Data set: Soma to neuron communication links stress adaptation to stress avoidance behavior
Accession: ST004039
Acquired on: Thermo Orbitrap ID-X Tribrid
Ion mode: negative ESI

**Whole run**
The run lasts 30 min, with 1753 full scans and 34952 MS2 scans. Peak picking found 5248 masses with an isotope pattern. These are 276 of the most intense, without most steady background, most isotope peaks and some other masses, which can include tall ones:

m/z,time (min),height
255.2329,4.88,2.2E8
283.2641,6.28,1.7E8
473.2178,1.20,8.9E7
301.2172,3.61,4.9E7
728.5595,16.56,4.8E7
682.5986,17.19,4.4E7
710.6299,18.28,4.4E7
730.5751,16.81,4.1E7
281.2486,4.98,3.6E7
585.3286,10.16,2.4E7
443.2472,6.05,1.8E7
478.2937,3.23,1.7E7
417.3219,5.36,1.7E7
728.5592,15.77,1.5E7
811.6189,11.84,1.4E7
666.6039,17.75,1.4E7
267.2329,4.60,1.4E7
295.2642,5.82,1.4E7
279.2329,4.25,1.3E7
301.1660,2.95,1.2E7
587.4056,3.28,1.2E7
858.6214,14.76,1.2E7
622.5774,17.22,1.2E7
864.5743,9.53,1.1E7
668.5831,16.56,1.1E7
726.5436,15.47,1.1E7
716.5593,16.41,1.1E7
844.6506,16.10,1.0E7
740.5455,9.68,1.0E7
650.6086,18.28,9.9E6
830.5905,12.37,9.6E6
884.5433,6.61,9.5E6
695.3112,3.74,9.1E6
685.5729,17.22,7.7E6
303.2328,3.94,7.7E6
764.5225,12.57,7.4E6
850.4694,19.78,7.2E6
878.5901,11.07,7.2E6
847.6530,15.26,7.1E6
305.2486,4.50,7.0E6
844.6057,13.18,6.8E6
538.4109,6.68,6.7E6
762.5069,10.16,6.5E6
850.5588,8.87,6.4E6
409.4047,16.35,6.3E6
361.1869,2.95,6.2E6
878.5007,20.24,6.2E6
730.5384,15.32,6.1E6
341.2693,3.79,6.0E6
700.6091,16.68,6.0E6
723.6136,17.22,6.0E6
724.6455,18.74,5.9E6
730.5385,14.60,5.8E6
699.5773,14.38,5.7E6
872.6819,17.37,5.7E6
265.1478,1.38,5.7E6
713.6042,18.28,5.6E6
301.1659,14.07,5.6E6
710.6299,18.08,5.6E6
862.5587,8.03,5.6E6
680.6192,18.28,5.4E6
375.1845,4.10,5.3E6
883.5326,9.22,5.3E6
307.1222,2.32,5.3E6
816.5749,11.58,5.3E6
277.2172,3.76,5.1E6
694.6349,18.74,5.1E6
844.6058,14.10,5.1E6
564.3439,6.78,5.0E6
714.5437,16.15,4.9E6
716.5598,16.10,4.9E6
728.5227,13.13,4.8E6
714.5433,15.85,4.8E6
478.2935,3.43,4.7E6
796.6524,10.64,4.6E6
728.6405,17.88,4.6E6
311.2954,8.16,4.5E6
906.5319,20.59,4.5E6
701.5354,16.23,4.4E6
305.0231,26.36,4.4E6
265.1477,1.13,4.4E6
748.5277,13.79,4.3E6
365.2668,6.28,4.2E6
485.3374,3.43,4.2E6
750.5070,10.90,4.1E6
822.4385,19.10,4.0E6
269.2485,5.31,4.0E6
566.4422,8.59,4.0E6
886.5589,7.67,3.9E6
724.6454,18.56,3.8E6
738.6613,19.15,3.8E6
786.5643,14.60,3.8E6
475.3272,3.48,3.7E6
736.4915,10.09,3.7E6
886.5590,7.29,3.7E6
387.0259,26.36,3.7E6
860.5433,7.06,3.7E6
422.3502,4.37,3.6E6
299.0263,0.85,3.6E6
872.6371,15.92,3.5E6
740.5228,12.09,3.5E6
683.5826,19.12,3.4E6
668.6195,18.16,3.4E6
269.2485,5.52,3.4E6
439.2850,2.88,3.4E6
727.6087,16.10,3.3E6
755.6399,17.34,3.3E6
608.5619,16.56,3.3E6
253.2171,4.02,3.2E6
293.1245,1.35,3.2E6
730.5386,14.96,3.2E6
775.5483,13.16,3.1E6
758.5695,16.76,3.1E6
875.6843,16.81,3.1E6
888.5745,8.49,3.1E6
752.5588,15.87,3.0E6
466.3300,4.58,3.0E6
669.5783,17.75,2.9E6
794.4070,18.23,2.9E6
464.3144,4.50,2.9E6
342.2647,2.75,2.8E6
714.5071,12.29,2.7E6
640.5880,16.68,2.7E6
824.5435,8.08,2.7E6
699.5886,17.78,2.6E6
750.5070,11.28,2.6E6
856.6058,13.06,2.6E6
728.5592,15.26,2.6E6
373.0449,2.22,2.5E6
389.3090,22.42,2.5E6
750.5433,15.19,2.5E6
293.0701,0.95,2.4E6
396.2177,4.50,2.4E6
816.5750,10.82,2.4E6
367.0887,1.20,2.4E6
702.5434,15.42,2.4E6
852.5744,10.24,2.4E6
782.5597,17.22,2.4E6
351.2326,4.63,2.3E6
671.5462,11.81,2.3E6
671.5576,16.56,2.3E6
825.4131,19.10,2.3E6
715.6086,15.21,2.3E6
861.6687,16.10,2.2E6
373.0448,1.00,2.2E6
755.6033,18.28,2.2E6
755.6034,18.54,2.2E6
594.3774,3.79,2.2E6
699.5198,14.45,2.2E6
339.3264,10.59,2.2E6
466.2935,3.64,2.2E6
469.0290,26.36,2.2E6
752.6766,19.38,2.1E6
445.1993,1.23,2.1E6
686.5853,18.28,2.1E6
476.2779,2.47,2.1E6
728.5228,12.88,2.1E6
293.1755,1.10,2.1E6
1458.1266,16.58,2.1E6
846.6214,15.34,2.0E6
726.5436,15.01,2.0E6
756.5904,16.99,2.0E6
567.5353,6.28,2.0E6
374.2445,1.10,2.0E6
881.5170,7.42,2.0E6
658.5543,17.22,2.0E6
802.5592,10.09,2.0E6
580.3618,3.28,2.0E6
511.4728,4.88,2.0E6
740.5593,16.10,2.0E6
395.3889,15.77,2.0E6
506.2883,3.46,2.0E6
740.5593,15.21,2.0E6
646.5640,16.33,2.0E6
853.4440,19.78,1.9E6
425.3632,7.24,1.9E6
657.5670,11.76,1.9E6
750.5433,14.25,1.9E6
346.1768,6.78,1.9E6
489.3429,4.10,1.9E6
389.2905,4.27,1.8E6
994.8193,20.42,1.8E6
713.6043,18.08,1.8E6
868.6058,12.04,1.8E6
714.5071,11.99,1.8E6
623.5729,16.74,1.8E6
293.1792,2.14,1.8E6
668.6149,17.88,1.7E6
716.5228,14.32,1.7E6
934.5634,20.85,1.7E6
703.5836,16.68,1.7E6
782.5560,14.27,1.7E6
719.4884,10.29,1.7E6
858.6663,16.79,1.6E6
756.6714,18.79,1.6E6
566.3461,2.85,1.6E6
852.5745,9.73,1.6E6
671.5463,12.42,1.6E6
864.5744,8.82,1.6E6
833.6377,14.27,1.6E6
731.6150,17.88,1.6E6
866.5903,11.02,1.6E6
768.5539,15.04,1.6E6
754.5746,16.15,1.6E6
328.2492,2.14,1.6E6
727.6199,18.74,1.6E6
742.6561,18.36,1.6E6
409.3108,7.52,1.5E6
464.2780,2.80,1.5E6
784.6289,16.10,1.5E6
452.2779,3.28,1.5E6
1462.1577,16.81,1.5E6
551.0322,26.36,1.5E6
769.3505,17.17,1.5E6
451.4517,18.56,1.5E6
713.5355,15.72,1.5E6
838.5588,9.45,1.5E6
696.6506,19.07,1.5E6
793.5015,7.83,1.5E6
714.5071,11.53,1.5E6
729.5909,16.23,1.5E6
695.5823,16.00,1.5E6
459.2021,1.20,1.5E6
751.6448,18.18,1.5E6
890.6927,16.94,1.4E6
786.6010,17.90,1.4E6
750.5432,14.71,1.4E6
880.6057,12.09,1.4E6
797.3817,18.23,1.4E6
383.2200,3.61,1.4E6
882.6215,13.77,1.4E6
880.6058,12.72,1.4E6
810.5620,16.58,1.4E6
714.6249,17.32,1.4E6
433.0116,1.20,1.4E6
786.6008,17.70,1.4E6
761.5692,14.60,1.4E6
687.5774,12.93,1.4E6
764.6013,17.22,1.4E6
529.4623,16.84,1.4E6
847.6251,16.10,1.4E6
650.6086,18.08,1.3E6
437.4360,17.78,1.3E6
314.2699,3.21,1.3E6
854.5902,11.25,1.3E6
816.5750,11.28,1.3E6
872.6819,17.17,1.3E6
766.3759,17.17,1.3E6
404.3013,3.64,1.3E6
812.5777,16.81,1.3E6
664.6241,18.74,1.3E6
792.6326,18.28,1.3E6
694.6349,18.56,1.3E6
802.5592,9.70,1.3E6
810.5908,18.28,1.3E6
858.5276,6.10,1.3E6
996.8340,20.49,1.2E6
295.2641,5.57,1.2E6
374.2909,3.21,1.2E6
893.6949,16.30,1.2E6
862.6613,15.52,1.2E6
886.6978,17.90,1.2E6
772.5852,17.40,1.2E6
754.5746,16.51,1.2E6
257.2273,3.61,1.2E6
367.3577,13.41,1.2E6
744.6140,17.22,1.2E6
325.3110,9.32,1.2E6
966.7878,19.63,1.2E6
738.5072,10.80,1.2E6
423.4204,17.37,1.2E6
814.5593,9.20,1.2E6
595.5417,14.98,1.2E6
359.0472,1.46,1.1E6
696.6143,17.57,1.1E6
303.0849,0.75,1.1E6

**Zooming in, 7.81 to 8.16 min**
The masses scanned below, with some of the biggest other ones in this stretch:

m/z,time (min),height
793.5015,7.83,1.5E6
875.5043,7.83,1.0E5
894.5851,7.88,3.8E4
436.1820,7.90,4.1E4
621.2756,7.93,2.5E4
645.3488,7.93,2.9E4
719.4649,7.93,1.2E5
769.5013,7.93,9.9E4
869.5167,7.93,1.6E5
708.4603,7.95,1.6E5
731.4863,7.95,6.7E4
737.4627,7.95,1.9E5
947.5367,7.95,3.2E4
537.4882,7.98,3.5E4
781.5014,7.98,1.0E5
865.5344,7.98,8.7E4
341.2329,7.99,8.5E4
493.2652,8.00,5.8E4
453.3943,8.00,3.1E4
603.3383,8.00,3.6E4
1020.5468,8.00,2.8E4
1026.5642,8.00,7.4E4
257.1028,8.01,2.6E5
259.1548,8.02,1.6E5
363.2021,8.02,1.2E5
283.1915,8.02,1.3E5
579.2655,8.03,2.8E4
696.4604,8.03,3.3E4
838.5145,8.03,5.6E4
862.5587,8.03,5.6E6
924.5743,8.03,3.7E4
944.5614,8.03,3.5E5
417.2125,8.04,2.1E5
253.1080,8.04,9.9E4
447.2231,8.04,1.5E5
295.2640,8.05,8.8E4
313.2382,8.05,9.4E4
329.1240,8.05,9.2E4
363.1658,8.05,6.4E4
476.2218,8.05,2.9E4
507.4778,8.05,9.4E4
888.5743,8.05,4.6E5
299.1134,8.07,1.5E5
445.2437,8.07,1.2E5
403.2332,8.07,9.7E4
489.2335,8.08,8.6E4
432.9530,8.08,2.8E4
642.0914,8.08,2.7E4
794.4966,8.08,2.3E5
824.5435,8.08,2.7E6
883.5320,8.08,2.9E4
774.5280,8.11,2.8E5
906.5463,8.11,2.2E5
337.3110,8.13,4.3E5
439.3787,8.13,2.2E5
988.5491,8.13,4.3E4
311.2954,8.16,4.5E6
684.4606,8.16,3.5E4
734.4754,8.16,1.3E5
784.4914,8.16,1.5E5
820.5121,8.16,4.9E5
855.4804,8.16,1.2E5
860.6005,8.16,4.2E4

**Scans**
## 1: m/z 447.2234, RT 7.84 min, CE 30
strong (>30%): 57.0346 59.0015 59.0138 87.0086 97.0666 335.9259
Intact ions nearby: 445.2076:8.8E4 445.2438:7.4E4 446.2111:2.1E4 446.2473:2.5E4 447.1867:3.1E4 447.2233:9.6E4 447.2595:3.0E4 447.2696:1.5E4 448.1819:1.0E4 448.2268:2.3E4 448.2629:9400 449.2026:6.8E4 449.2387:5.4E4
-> The ion is C21H35O10-.
Assigned peaks:
57.0346 C3H5O-
59.0138 C2H3O2-
87.0086 C3H3O3-
97.0666 C6H9O-

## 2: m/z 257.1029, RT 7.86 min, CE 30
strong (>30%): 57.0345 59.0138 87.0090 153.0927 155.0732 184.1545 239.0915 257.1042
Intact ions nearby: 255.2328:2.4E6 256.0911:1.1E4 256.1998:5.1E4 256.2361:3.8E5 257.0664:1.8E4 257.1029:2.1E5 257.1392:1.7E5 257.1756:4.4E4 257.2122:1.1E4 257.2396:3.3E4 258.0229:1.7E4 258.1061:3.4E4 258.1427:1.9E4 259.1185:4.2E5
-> The ion is C12H17O6-.
Assigned peaks:
57.0345 C3H5O-
59.0138 C2H3O2-
87.0090 C3H3O3-
153.0927 C9H13O2-
239.0915 C12H15O5- (loss of H2O)
257.1042 C12H17O6- precursor

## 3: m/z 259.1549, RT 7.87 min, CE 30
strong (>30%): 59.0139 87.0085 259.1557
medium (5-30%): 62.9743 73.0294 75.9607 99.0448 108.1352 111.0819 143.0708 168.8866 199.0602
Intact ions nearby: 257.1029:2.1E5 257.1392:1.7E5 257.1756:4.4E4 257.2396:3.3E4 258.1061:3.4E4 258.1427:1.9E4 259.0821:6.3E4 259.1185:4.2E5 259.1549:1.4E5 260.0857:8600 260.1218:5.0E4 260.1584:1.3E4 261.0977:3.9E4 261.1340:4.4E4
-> The ion is C13H23O5-.
Assigned peaks:
59.0139 C2H3O2-
73.0294 C3H5O2-
87.0085 C3H3O3-
99.0448 C5H7O2-
111.0819 C7H11O-
143.0708 C7H11O3-
259.1557 C13H23O5- precursor

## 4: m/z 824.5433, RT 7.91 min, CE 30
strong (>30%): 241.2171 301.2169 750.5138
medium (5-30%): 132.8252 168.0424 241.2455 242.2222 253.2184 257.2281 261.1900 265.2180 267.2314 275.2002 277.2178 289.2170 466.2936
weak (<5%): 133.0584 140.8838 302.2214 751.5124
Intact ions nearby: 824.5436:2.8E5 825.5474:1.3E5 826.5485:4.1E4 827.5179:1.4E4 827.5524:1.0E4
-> Likely formula C43H76NO8P ([M+CH3COO]-, ion C45H79NO10P-). Class: Glycerophospholipids.
Assigned peaks:
168.0424 C4H11NO4P-
241.2171 C15H29O2-
257.2281 C19H29-
265.2180 C17H29O2-
277.2178 C18H29O2-
289.2170 C19H29O2-
301.2169 C20H29O2-
466.2936 C22H45NO7P-

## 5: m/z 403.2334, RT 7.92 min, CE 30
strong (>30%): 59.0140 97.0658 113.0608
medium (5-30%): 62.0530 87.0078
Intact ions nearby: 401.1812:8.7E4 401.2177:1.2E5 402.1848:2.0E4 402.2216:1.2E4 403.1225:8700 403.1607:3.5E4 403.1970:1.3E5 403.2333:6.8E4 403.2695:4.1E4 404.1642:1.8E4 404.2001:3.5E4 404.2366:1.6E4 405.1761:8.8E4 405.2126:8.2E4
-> The ion is C20H35O8-.
Assigned peaks:
59.0140 C2H3O2-
87.0078 C3H3O3-
97.0658 C6H9O-
113.0608 C6H9O2-

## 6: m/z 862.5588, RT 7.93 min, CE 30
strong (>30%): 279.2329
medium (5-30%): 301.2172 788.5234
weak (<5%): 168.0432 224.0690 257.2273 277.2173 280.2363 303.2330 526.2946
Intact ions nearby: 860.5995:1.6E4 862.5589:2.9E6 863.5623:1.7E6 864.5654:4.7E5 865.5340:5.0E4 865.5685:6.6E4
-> Level 3: PC 18:2_20:5 | C46H78NO8P | [M+CH3COO]-.
Assigned peaks:
168.0432 C4H11NO4P-
257.2273 C19H29-
279.2329 C18H31O2-
301.2172 C20H29O2-
788.5234 C45H75NO8P- (loss of C3H6O2)

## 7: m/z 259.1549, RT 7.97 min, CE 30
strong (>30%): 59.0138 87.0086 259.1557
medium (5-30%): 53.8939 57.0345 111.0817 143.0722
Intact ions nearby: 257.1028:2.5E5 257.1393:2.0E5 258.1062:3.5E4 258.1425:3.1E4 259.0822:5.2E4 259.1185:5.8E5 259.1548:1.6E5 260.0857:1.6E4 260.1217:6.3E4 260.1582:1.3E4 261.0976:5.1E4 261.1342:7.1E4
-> The ion is C13H23O5-.
Assigned peaks:
57.0345 C3H5O-
59.0138 C2H3O2-
87.0086 C3H3O3-
111.0817 C7H11O-
143.0722 C7H11O3-
259.1557 C13H23O5- precursor

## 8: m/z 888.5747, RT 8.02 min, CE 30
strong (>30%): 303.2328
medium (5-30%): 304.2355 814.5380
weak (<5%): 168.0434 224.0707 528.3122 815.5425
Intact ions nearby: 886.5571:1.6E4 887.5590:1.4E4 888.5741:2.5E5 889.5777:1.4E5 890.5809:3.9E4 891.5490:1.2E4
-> phosphatidylcholine; PC 20:4_20:4; C48H80NO8P; [M+CH3COO]-.
Assigned peaks:
303.2328 C20H31O2-
814.5380 C47H77NO8P- (loss of C3H6O2)

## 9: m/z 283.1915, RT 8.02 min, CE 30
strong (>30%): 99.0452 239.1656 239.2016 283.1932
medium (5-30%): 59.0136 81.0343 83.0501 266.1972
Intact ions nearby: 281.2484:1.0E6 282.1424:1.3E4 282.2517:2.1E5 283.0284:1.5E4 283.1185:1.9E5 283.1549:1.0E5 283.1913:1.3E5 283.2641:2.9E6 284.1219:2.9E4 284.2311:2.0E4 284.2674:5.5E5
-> The ion is C16H27O4-.
Assigned peaks:
59.0136 C2H3O2-
81.0343 C5H5O-
83.0501 C5H7O-
99.0452 C5H7O2-
239.1656 C14H23O3- (loss of C2H4O)
239.2016 C15H27O2- (loss of CO2)
283.1932 C16H27O4- precursor

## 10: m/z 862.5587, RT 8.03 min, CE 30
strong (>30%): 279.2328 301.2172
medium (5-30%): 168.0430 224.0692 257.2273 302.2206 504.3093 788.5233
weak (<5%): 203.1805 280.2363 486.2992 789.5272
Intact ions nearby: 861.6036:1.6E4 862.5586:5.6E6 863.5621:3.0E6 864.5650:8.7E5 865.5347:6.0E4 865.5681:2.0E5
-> phosphatidylcholine; PC 18:2_20:5; C46H78NO8P; [M+CH3COO]-.
Assigned peaks:
168.0430 C4H11NO4P-
224.0692 C7H15NO5P-
257.2273 C19H29-
279.2328 C18H31O2-
301.2172 C20H29O2-
504.3093 C25H47NO7P-
788.5233 C45H75NO8P- (loss of C3H6O2)

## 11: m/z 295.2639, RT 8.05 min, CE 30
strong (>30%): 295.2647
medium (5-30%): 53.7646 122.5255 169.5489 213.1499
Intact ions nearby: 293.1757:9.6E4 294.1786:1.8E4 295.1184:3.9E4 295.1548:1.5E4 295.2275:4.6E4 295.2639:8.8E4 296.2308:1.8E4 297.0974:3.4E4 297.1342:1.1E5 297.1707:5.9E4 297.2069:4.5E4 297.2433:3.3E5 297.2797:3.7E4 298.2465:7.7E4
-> Tentative composition C19H35O2-. Another ion of the same compound would help confirm this. The spectrum may be mixed.

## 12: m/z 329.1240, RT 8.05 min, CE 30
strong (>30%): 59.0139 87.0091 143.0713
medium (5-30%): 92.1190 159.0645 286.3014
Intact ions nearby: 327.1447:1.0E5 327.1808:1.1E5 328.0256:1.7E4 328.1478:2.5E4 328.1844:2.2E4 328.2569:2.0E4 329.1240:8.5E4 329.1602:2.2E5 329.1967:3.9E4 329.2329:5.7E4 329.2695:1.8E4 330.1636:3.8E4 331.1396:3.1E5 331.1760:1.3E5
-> Tentative composition C15H21O8-. This scan alone may not settle the call. The spectrum may be mixed.
Assigned peaks:
59.0139 C2H3O2-
87.0091 C3H3O3-
143.0713 C7H11O3-

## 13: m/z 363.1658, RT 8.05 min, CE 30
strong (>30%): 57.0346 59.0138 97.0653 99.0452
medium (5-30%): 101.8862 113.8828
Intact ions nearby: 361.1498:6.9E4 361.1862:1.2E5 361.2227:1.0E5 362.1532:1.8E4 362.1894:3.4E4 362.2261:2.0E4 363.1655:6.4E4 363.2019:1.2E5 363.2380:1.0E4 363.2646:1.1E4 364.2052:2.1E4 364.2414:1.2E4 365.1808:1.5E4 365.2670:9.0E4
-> Tentative composition C16H27O9-. This scan alone may not settle the call. The spectrum may be mixed.
Assigned peaks:
57.0346 C3H5O-
59.0138 C2H3O2-
97.0653 C6H9O-
99.0452 C5H7O2-

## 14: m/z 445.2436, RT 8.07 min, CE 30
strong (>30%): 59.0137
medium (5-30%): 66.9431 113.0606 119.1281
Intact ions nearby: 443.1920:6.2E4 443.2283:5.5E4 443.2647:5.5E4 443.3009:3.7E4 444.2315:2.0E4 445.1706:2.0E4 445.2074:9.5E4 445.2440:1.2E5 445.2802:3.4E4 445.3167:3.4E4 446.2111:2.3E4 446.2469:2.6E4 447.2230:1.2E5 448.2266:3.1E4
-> Tentative composition C22H37O9-. The spectrum may be mixed.
Assigned peaks:
59.0137 C2H3O2-
113.0606 C6H9O2-

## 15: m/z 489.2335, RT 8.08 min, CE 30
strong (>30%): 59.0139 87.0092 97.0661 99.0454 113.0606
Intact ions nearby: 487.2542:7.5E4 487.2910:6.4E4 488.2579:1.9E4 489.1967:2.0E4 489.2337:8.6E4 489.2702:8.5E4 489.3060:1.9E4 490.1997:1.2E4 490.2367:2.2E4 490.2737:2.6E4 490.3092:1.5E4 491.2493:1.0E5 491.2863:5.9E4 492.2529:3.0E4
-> The ion is C23H37O11-.
Assigned peaks:
59.0139 C2H3O2-
87.0092 C3H3O3-
97.0661 C6H9O-
99.0454 C5H7O2-
113.0606 C6H9O2-

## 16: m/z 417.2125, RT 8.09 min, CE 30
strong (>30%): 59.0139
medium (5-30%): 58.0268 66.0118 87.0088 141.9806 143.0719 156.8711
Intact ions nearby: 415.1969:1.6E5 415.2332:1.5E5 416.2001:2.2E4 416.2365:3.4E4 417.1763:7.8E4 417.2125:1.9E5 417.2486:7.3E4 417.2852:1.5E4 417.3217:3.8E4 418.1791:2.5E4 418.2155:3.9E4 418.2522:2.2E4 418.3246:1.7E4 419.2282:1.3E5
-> Tentative composition C20H33O9-. The spectrum may be mixed.
Assigned peaks:
59.0139 C2H3O2-
66.0118 C4H2O-•
87.0088 C3H3O3-
143.0719 C7H11O3-

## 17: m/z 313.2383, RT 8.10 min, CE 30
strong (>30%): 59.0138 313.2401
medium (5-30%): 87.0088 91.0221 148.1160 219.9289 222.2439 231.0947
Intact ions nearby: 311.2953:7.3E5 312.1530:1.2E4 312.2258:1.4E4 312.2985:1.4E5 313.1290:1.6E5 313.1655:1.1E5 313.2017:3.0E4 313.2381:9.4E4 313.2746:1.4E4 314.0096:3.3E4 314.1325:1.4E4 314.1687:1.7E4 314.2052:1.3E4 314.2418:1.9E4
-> The ion is C18H33O4-. This scan alone may not settle the call. The spectrum may be mixed.
Assigned peaks:
59.0138 C2H3O2-
87.0088 C3H3O3-
313.2401 C18H33O4- precursor

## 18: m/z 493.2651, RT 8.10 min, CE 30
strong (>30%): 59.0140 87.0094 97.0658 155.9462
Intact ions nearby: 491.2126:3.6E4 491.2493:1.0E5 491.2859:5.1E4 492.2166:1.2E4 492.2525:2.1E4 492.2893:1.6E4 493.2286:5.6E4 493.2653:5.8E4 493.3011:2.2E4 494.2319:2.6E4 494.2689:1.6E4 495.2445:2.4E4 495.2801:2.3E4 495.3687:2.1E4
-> Tentative composition C23H41O11-. Another ion of the same compound would help confirm this. The spectrum may be mixed.
Assigned peaks:
59.0140 C2H3O2-
87.0094 C3H3O3-
97.0658 C6H9O-

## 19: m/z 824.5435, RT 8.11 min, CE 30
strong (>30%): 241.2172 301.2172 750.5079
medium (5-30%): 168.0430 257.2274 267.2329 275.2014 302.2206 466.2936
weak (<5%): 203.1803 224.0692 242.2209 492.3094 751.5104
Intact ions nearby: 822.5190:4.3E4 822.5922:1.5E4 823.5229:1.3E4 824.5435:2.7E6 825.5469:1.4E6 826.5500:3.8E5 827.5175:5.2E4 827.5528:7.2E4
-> Level 3: PC 15:0_20:5 | C43H76NO8P | [M+CH3COO]-.
Assigned peaks:
168.0430 C4H11NO4P-
224.0692 C7H15NO5P-
241.2172 C15H29O2-
257.2274 C19H29-
267.2329 C17H31O2-
275.2014 C18H27O2-
301.2172 C20H29O2-
466.2936 C22H45NO7P-
750.5079 C42H73NO8P- (loss of C3H6O2)

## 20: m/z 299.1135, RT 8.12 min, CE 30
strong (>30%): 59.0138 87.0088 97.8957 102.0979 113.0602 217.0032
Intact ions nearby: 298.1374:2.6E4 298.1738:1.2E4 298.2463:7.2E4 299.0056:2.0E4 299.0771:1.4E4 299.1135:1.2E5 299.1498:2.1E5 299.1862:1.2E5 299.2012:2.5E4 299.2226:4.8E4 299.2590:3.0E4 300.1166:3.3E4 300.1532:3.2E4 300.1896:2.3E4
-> Tentative composition C14H19O7-. This scan alone may not settle the call. The spectrum may be mixed.
Assigned peaks:
59.0138 C2H3O2-
87.0088 C3H3O3-
113.0602 C6H9O2-

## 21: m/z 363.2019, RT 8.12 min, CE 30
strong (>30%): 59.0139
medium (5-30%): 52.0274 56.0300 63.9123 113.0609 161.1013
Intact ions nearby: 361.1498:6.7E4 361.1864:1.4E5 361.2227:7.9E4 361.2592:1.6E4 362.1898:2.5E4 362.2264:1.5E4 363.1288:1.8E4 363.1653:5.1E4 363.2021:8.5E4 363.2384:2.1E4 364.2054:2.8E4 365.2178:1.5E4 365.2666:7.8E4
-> Tentative composition C17H31O8-. The spectrum may be mixed.
Assigned peaks:
59.0139 C2H3O2-
113.0609 C6H9O2-

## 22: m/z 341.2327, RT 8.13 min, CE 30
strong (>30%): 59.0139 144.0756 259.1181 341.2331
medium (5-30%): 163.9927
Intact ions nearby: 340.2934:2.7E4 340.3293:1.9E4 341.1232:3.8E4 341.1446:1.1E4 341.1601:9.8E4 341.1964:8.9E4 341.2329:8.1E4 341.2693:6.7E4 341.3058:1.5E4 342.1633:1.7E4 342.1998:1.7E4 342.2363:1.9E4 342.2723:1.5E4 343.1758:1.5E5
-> The ion is C19H33O5-. This scan alone may not settle the call. The spectrum may be mixed.

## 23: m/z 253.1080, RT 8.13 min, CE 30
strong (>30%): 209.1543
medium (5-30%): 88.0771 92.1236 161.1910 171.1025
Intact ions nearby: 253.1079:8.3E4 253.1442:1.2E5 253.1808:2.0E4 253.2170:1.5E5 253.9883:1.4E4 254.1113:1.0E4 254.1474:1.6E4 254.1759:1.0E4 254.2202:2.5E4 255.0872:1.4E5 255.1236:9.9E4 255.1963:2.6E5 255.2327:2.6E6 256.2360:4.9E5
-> Tentative composition C13H17O5-. Another ion of the same compound would help confirm this. The spectrum may be mixed.

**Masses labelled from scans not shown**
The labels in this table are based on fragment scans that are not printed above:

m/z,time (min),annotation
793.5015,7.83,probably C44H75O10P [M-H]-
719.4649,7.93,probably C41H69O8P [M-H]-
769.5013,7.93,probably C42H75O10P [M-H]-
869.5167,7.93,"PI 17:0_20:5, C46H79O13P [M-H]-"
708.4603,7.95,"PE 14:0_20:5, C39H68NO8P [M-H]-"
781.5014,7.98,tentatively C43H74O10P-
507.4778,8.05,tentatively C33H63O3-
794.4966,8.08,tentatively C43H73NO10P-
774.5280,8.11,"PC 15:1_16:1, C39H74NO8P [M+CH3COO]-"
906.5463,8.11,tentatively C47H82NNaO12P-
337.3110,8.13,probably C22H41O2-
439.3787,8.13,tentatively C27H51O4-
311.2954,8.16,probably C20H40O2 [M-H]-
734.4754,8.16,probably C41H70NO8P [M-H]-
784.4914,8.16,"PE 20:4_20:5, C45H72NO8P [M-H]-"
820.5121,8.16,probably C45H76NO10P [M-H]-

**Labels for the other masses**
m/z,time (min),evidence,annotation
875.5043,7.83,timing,probably [M-H+CH3COONa]- of the molecule that gives 793.5015 (C44H75O10P)
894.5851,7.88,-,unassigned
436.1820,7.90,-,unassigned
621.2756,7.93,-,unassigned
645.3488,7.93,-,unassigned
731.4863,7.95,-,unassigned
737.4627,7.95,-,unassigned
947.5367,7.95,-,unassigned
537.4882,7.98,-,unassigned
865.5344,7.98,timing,probably [M+NO3]- of the molecule that gives 862.5587 (PC 18:2_20:5)
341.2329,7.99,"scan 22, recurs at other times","probably C19H33O5- (the spectrum may be mixed) (perhaps background, or a peak's tail)"
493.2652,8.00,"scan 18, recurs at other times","tentatively C23H41O11- (the spectrum may be mixed) (perhaps background, or a peak's tail)"
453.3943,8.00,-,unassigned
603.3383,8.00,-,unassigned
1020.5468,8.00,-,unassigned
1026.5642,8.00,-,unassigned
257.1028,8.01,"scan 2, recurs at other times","C12H17O6- (perhaps background, or a peak's tail)"
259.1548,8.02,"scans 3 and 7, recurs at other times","C13H23O5- (perhaps background, or a peak's tail)"
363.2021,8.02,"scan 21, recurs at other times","tentatively C17H31O8- (the spectrum may be mixed) (perhaps background, or a peak's tail)"
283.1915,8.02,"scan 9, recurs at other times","C16H27O4- (perhaps background, or a peak's tail)"
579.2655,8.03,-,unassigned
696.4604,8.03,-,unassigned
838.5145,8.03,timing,probably [M+Cl]- of the molecule that gives 862.5587 (PC 18:2_20:5)
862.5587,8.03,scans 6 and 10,"PC 18:2_20:5, C46H78NO8P [M+CH3COO]-"
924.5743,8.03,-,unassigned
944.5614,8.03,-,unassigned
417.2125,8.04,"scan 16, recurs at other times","tentatively C20H33O9- (the spectrum may be mixed) (perhaps background, or a peak's tail)"
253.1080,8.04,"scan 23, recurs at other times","tentatively C13H17O5- (the spectrum may be mixed) (perhaps background, or a peak's tail)"
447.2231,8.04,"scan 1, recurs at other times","C21H35O10- (perhaps background, or a peak's tail)"
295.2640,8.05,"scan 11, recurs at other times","tentatively C19H35O2- (the spectrum may be mixed) (perhaps background, or a peak's tail)"
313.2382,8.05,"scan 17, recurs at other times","probably C18H33O4- (the spectrum may be mixed) (perhaps background, or a peak's tail)"
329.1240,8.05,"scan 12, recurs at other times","tentatively C15H21O8- (the spectrum may be mixed) (perhaps background, or a peak's tail)"
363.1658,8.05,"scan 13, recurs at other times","tentatively C16H27O9- (the spectrum may be mixed) (perhaps background, or a peak's tail)"
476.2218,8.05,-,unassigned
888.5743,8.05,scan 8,"PC 20:4_20:4, C48H80NO8P [M+CH3COO]-"
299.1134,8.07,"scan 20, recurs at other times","tentatively C14H19O7- (the spectrum may be mixed) (perhaps background, or a peak's tail)"
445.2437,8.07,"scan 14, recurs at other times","tentatively C22H37O9- (the spectrum may be mixed) (perhaps background, or a peak's tail)"
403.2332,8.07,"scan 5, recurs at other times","C20H35O8- (perhaps background, or a peak's tail)"
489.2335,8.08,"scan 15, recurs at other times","C23H37O11- (perhaps background, or a peak's tail)"
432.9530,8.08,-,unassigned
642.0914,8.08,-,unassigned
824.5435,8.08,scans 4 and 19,"PC 15:0_20:5, C43H76NO8P [M+CH3COO]-"
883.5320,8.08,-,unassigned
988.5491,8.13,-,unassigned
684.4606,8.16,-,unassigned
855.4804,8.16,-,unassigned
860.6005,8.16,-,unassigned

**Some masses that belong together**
- At 7.83 min, 2 masses probably come from one molecule, C44H75O10P: 793.5015 [M-H]- and 875.5043 [M-H+CH3COONa]-.
- At 8.03 min, 3 masses probably come from one molecule, PC 18:2_20:5 (C46H78NO8P): 862.5587 [M+CH3COO]-, 838.5145 [M+Cl]- and 865.5344 [M+NO3]-.